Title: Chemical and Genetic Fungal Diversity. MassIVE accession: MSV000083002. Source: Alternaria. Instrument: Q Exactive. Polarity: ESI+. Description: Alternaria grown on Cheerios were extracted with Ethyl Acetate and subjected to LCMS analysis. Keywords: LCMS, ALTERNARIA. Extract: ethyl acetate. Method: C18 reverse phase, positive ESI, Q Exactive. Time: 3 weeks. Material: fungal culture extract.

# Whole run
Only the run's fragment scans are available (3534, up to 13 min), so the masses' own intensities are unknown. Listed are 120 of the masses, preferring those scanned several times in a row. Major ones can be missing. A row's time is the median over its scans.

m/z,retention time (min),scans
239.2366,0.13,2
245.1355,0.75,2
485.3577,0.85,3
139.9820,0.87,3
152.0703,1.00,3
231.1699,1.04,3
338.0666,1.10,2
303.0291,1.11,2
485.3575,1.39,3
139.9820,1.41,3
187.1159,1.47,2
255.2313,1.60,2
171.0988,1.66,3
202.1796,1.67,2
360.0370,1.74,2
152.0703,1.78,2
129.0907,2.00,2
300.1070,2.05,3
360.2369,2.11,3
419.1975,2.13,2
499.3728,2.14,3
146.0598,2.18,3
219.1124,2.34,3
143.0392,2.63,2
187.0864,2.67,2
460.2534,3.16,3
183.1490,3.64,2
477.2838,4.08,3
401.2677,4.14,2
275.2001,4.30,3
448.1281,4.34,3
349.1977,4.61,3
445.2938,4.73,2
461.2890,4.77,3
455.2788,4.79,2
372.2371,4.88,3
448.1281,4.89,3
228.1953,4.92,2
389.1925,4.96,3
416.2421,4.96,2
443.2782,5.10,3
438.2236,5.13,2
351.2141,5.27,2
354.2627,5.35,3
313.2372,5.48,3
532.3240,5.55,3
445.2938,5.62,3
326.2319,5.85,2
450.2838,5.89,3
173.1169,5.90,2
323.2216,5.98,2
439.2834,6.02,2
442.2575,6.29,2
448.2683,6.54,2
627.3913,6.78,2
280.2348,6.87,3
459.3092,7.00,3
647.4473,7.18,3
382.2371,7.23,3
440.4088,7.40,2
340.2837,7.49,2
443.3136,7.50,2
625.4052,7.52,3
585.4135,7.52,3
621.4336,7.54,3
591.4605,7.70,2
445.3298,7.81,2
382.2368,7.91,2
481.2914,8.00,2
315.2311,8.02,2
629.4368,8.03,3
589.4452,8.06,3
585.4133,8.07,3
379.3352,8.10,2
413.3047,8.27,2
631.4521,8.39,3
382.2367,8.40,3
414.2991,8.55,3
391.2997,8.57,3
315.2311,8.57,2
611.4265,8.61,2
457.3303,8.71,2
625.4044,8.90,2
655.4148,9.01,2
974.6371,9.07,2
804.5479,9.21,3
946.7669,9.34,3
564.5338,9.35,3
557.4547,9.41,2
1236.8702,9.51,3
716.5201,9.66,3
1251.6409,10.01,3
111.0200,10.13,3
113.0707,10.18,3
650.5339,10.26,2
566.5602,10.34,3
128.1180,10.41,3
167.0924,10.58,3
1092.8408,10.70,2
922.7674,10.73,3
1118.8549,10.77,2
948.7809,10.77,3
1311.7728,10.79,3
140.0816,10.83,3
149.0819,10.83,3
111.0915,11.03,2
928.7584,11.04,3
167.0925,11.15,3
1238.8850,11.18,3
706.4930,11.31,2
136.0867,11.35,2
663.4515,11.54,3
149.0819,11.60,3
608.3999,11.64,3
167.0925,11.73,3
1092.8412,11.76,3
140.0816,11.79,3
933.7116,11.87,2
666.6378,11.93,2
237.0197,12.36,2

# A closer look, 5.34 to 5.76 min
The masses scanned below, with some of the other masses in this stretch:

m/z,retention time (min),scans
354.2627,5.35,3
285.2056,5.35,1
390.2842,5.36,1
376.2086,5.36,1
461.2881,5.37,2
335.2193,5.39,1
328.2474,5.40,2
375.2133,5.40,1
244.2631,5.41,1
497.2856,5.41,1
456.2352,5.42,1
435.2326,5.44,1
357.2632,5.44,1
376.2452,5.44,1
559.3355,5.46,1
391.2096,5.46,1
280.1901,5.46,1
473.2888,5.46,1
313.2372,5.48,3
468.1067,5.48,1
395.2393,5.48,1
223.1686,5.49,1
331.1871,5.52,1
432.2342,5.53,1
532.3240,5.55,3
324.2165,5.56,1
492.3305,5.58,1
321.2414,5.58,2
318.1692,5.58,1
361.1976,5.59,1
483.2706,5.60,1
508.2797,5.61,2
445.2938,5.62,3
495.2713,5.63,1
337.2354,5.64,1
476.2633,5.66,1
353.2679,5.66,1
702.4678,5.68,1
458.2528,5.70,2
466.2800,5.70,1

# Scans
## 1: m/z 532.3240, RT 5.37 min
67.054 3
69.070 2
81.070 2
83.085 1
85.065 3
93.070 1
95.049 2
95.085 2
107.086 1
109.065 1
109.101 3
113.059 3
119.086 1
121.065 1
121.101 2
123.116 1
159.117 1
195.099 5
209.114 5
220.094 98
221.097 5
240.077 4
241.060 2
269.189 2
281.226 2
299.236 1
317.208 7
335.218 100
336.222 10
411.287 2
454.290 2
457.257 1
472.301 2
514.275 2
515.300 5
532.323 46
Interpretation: Likely formula C28H47NO7 ([M+Na]+, ion C28H47NNaO7+). This scan alone may not settle the call. Confidence 0.80.
Assigned peaks: 195.099 = C9H16NaO3+ | 209.114 = C10H18NaO3+ | 220.094 = C10H15NNaO3+ | 317.208 = C18H30NaO3+ | 335.218 = C18H32NaO4+ | 532.323 = C28H47NNaO7+ (precursor)

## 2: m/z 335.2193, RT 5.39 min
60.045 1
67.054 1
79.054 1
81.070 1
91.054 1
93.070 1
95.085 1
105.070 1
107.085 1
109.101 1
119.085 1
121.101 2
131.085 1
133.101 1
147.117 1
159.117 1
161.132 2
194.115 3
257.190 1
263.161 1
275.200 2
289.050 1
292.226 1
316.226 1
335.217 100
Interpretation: Likely formula C18H32O4 ([M+Na]+, ion C18H32NaO4+). This scan alone may not settle the call. Confidence 0.84.
Assigned peaks: 67.054 = C5H7+ | 79.054 = C6H7+ | 81.070 = C6H9+ | 91.054 = C7H7+ | 93.070 = C7H9+ | 95.085 = C7H11+ | 105.070 = C8H9+ | 107.085 = C8H11+ | 109.101 = C8H13+ | 119.085 = C9H11+ | 131.085 = C10H11+ | 133.101 = C10H13+ | 147.117 = C11H15+ | 159.117 = C12H15+ | 161.132 = C12H17+ | 257.190 = C18H25O+ | 263.161 = C14H24NaO3+ (loss of C4H8O) | 275.200 = C18H27O2+ | 335.217 = C18H32NaO4+ (precursor)

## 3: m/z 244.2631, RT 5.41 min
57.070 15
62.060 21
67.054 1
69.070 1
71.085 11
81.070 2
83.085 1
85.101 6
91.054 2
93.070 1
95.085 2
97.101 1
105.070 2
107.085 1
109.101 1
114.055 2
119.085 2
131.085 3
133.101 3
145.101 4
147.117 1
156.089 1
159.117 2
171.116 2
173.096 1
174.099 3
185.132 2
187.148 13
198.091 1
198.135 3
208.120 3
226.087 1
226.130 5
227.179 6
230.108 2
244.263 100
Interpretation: Tentative composition C15H34NO+. Confidence 0.87.
Assigned peaks: 57.070 = C4H9+ | 62.060 = C2H8NO+ | 67.054 = C5H7+ | 69.070 = C5H9+ | 71.085 = C5H11+ | 81.070 = C6H9+ | 83.085 = C6H11+ | 85.101 = C6H13+ | 95.085 = C7H11+ | 97.101 = C7H13+ | 109.101 = C8H13+ | 244.263 = C15H34NO+ (precursor)

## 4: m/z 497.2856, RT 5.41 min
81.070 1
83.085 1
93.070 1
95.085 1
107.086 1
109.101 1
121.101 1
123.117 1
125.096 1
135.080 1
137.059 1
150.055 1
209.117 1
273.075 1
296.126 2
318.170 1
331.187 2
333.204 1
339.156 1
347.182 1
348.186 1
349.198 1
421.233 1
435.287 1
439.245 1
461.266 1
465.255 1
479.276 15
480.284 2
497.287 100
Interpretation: Tentative composition C28H42NaO6+. Confidence 0.83.
Assigned peaks: 81.070 = C6H9+ | 83.085 = C6H11+ | 95.085 = C7H11+ | 107.086 = C8H11+ | 135.080 = C9H11O+ | 137.059 = C8H9O2+ | 209.117 = C12H17O3+ | 273.075 = C15H13O5+ | 296.126 = C15H20O6+• | 331.187 = C18H28NaO4+ | 339.156 = C19H24NaO4+ | 347.182 = C18H28NaO5+ | 349.198 = C18H30NaO5+ | 421.233 = C25H34NaO4+ (loss of C3H8O2) | 435.287 = C27H40NaO3+ (loss of CH2O3) | 439.245 = C25H36NaO5+ (loss of C3H6O) | 479.276 = C28H40NaO5+ (loss of H2O) | 480.284 = C28H41NaO5+• | 497.287 = C28H42NaO6+ (precursor)

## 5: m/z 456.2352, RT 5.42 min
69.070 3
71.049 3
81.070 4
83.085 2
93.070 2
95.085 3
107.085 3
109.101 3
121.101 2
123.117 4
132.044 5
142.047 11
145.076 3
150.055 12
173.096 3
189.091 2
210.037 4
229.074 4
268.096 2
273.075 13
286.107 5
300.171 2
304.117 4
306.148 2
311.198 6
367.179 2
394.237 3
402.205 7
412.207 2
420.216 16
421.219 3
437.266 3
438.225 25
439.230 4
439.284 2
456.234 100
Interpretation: Losses from the precursor: H2O to 438.225. Small ions: 145.076 C9H9N2+, 123.117 C9H15+, 109.101 C8H13+, 107.085 C8H11+, 95.085 C7H11+, 93.070 C7H9+, 83.085 C6H11+, 81.070 C6H9+, 71.049 C4H7O+, 69.070 C5H9+.

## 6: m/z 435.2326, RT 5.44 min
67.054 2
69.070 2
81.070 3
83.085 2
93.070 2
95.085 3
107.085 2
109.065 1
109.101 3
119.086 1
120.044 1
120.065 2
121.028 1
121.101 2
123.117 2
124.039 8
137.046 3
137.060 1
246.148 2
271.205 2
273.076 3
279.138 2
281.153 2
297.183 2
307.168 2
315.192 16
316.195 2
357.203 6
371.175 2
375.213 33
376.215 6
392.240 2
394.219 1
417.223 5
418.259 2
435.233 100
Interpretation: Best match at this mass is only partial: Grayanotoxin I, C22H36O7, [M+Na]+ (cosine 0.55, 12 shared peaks). Losses from the precursor: H2O to 417.223. Small ions: 137.046 C5H5N4O+, 124.039 C6H6NO2+, 123.117 C9H15+, 120.065 C4H10NO3+, 109.101 C8H13+, 107.085 C8H11+, 95.085 C7H11+, 93.070 C7H9+, 81.070 C6H9+, 69.070 C5H9+.

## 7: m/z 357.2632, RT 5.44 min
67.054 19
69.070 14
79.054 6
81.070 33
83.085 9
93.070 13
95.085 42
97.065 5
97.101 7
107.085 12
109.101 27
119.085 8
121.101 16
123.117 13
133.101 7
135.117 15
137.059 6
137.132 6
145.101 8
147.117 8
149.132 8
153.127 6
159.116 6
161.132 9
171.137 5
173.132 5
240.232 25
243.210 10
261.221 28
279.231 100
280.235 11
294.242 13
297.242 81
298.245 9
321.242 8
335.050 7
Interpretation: Composition C20H37O5+; not identified further. Confidence 1.00.
Assigned peaks: 67.054 = C5H7+ | 69.070 = C5H9+ | 79.054 = C6H7+ | 81.070 = C6H9+ | 83.085 = C6H11+ | 93.070 = C7H9+ | 95.085 = C7H11+ | 97.065 = C6H9O+ | 97.101 = C7H13+ | 107.085 = C8H11+ | 109.101 = C8H13+ | 119.085 = C9H11+ | 123.117 = C9H15+ | 133.101 = C10H13+ | 135.117 = C10H15+ | 137.059 = C8H9O2+ | 137.132 = C10H17+ | 145.101 = C11H13+ | 147.117 = C11H15+ | 149.132 = C11H17+ | 153.127 = C10H17O+ | 159.116 = C12H15+ | 161.132 = C12H17+ | 171.137 = C10H19O2+ | 173.132 = C13H17+ | 243.210 = C18H27+ | 261.221 = C18H29O+ | 279.231 = C18H31O2+ (loss of C2H6O3) | 297.242 = C18H33O3+ (loss of C2H4O2) | 321.242 = C20H33O3+ (loss of 2 H2O)

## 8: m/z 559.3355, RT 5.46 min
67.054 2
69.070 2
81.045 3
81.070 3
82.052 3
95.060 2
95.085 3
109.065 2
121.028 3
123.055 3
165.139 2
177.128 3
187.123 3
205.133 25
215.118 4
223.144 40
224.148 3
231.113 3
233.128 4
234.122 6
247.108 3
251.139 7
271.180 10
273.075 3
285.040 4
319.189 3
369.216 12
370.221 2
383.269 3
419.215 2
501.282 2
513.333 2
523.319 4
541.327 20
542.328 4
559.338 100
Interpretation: Small ions: 123.055 C6H7N2O+, 109.065 C7H9O+, 95.085 C7H11+, 95.060 C5H7N2+, 81.070 C6H9+, 81.045 C4H5N2+, 69.070 C5H9+, 67.054 C5H7+.

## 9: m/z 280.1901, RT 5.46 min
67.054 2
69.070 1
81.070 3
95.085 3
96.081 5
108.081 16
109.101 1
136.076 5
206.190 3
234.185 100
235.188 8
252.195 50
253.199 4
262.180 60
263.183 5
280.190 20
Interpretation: Likely formula C16H25NO3 ([M+H]+, ion C16H26NO3+). Confidence 0.97.
Assigned peaks: 96.081 = C6H10N+ | 108.081 = C7H10N+ | 136.076 = C8H10NO+ | 234.185 = C15H24NO+ (loss of CH2O2) | 252.195 = C15H26NO2+ (loss of CO) | 262.180 = C16H24NO2+ (loss of H2O) | 280.190 = C16H26NO3+ (precursor)

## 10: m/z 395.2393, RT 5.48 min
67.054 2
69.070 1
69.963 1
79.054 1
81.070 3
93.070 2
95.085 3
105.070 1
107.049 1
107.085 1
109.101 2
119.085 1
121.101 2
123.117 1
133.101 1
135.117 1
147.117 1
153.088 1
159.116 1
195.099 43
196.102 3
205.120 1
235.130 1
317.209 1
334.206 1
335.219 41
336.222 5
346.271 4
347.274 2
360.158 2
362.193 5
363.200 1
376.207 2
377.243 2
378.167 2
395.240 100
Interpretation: Likely formula C20H36O6 ([M+Na]+, ion C20H36NaO6+). Confidence 0.96.
Assigned peaks: 67.054 = C5H7+ | 81.070 = C6H9+ | 95.085 = C7H11+ | 109.101 = C8H13+ | 195.099 = C9H16NaO3+ | 335.219 = C18H32NaO4+ (loss of C2H4O2) | 395.240 = C20H36NaO6+ (precursor)

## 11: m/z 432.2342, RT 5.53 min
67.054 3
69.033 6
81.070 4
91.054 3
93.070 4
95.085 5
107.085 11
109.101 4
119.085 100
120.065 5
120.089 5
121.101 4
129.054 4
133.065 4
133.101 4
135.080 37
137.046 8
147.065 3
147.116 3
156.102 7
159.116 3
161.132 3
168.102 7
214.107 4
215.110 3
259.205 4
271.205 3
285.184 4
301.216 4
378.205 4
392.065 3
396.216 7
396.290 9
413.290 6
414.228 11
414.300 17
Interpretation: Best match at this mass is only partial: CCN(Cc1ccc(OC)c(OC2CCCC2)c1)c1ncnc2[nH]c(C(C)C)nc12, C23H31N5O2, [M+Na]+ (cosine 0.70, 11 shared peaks). Small ions: 156.102 C8H14NO2+, 137.046 C5H5N4O+, 135.080 C9H11O+, 119.085 C9H11+, 107.085 C8H11+, 69.033 C4H5O+.

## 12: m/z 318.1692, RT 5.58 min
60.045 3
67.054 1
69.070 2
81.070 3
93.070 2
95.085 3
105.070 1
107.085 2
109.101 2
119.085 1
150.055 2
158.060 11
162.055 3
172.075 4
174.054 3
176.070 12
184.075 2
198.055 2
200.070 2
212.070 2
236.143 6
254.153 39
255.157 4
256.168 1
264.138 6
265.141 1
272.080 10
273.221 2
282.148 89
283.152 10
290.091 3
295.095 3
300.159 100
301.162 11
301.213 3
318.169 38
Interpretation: Composition C18H24NO4+; not identified further. Confidence 1.00.
Assigned peaks: 158.060 = C10H8NO+ | 176.070 = C10H10NO2+ | 236.143 = C17H18N+ | 254.153 = C17H20NO+ (loss of CH2O2 + H2O) | 264.138 = C18H18NO+ (loss of 3 H2O) | 282.148 = C18H20NO2+ (loss of 2 H2O) | 300.159 = C18H22NO3+ (loss of H2O) | 318.169 = C18H24NO4+ (precursor)

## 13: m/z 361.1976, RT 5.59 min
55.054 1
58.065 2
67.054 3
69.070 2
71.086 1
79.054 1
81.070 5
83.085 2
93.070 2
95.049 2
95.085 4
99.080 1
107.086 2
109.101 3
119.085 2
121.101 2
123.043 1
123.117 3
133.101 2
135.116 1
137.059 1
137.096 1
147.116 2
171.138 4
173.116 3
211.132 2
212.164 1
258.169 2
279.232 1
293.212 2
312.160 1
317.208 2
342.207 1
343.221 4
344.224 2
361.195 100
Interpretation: Losses from the precursor: CO2 to 317.208. Small ions: 171.138 C10H19O2+, 147.116 C11H15+, 137.096 C9H13O+, 135.116 C10H15+, 133.101 C10H13+, 123.117 C9H15+, 119.085 C9H11+, 109.101 C8H13+, 107.086 C8H11+, 99.080 C6H11O+, 95.085 C7H11+, 95.049 C6H7O+, 93.070 C7H9+, 83.085 C6H11+, 81.070 C6H9+, 79.054 C6H7+, 71.086 C5H11+, 69.070 C5H9+, 67.054 C5H7+, 58.065 C3H8N+, 55.054 C4H7+.

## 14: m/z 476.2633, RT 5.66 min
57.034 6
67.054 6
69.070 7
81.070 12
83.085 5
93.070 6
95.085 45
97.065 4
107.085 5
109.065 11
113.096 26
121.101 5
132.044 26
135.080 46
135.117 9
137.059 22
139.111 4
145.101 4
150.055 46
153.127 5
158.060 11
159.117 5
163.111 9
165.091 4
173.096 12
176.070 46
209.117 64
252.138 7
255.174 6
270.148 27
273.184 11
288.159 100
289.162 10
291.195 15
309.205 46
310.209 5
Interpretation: Composition C26H38NO7+; not identified further. Confidence 0.94.
Assigned peaks: 57.034 = C3H5O+ | 67.054 = C5H7+ | 69.070 = C5H9+ | 81.070 = C6H9+ | 83.085 = C6H11+ | 93.070 = C7H9+ | 95.085 = C7H11+ | 97.065 = C6H9O+ | 107.085 = C8H11+ | 109.065 = C7H9O+ | 113.096 = C7H13O+ | 132.044 = C8H6NO+ | 135.080 = C9H11O+ | 135.117 = C10H15+ | 137.059 = C8H9O2+ | 139.111 = C9H15O+ | 145.101 = C11H13+ | 150.055 = C8H8NO2+ | 153.127 = C10H17O+ | 158.060 = C10H8NO+ | 159.117 = C12H15+ | 163.111 = C11H15O+ | 165.091 = C10H13O2+ | 173.096 = C12H13O+ | 176.070 = C10H10NO2+ | 209.117 = C12H17O3+ | 252.138 = C17H18NO+ | 255.174 = C18H23O+ | 270.148 = C17H20NO2+ | 273.184 = C18H25O2+ | 288.159 = C17H22NO3+ | 291.195 = C18H27O3+ | 309.205 = C18H29O4+

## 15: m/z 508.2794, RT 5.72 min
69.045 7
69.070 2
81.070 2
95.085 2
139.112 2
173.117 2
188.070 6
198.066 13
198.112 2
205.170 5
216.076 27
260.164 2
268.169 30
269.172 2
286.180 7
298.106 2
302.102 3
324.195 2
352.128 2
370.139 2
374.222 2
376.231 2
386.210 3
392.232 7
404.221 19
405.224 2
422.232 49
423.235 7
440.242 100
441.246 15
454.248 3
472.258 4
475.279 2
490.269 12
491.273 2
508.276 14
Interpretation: Tentative formulas, best first: C29H38N3O5+ 0.81. If right, neutral C29H37N3O5, [M+H]+. Assuming C29H38N3O5+: assigned product ions: 490.269 C29H36N3O4+, 472.258 C29H34N3O3+, 440.242 C26H34NO5+, 422.232 C26H32NO4+, 404.221 C26H30NO3+, 392.232 C24H30N3O2+, 286.180 C18H24NO2+, 268.169 C18H22NO+, 216.076 C11H10N3O2+, 205.170 C13H21N2+, 198.066 C11H8N3O+, 188.070 C11H10NO2+, 69.045 C3H5N2+. Losses from the precursor: H2O to 490.269.

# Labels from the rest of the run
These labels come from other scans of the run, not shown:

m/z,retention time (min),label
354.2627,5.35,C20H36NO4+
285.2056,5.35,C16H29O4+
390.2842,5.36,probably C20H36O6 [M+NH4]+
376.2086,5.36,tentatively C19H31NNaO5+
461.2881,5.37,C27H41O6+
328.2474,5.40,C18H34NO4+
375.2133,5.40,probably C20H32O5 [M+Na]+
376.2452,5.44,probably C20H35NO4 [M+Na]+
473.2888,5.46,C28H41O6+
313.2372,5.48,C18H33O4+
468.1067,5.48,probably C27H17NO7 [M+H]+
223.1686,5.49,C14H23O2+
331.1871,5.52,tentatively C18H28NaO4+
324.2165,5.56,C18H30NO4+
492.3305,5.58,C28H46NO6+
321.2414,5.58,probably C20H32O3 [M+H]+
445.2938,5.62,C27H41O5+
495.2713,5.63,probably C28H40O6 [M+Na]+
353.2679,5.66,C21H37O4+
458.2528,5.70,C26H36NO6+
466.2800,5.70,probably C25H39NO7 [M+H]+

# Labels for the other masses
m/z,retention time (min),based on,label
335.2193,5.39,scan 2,probably C18H32O4 [M+Na]+
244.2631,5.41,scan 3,tentatively C15H34NO+
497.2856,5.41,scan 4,tentatively C28H42NaO6+
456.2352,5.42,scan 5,no label
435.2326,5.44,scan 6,no label
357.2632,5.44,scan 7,C20H37O5+
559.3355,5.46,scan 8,no label
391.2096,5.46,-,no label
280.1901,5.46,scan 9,probably C16H25NO3 [M+H]+
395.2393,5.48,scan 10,probably C20H36O6 [M+Na]+
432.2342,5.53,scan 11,no label
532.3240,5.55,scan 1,probably C28H47NO7 [M+Na]+
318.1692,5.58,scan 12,C18H24NO4+
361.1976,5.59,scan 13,no label
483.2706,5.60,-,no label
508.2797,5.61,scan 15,no label
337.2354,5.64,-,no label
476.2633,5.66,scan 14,C26H38NO7+
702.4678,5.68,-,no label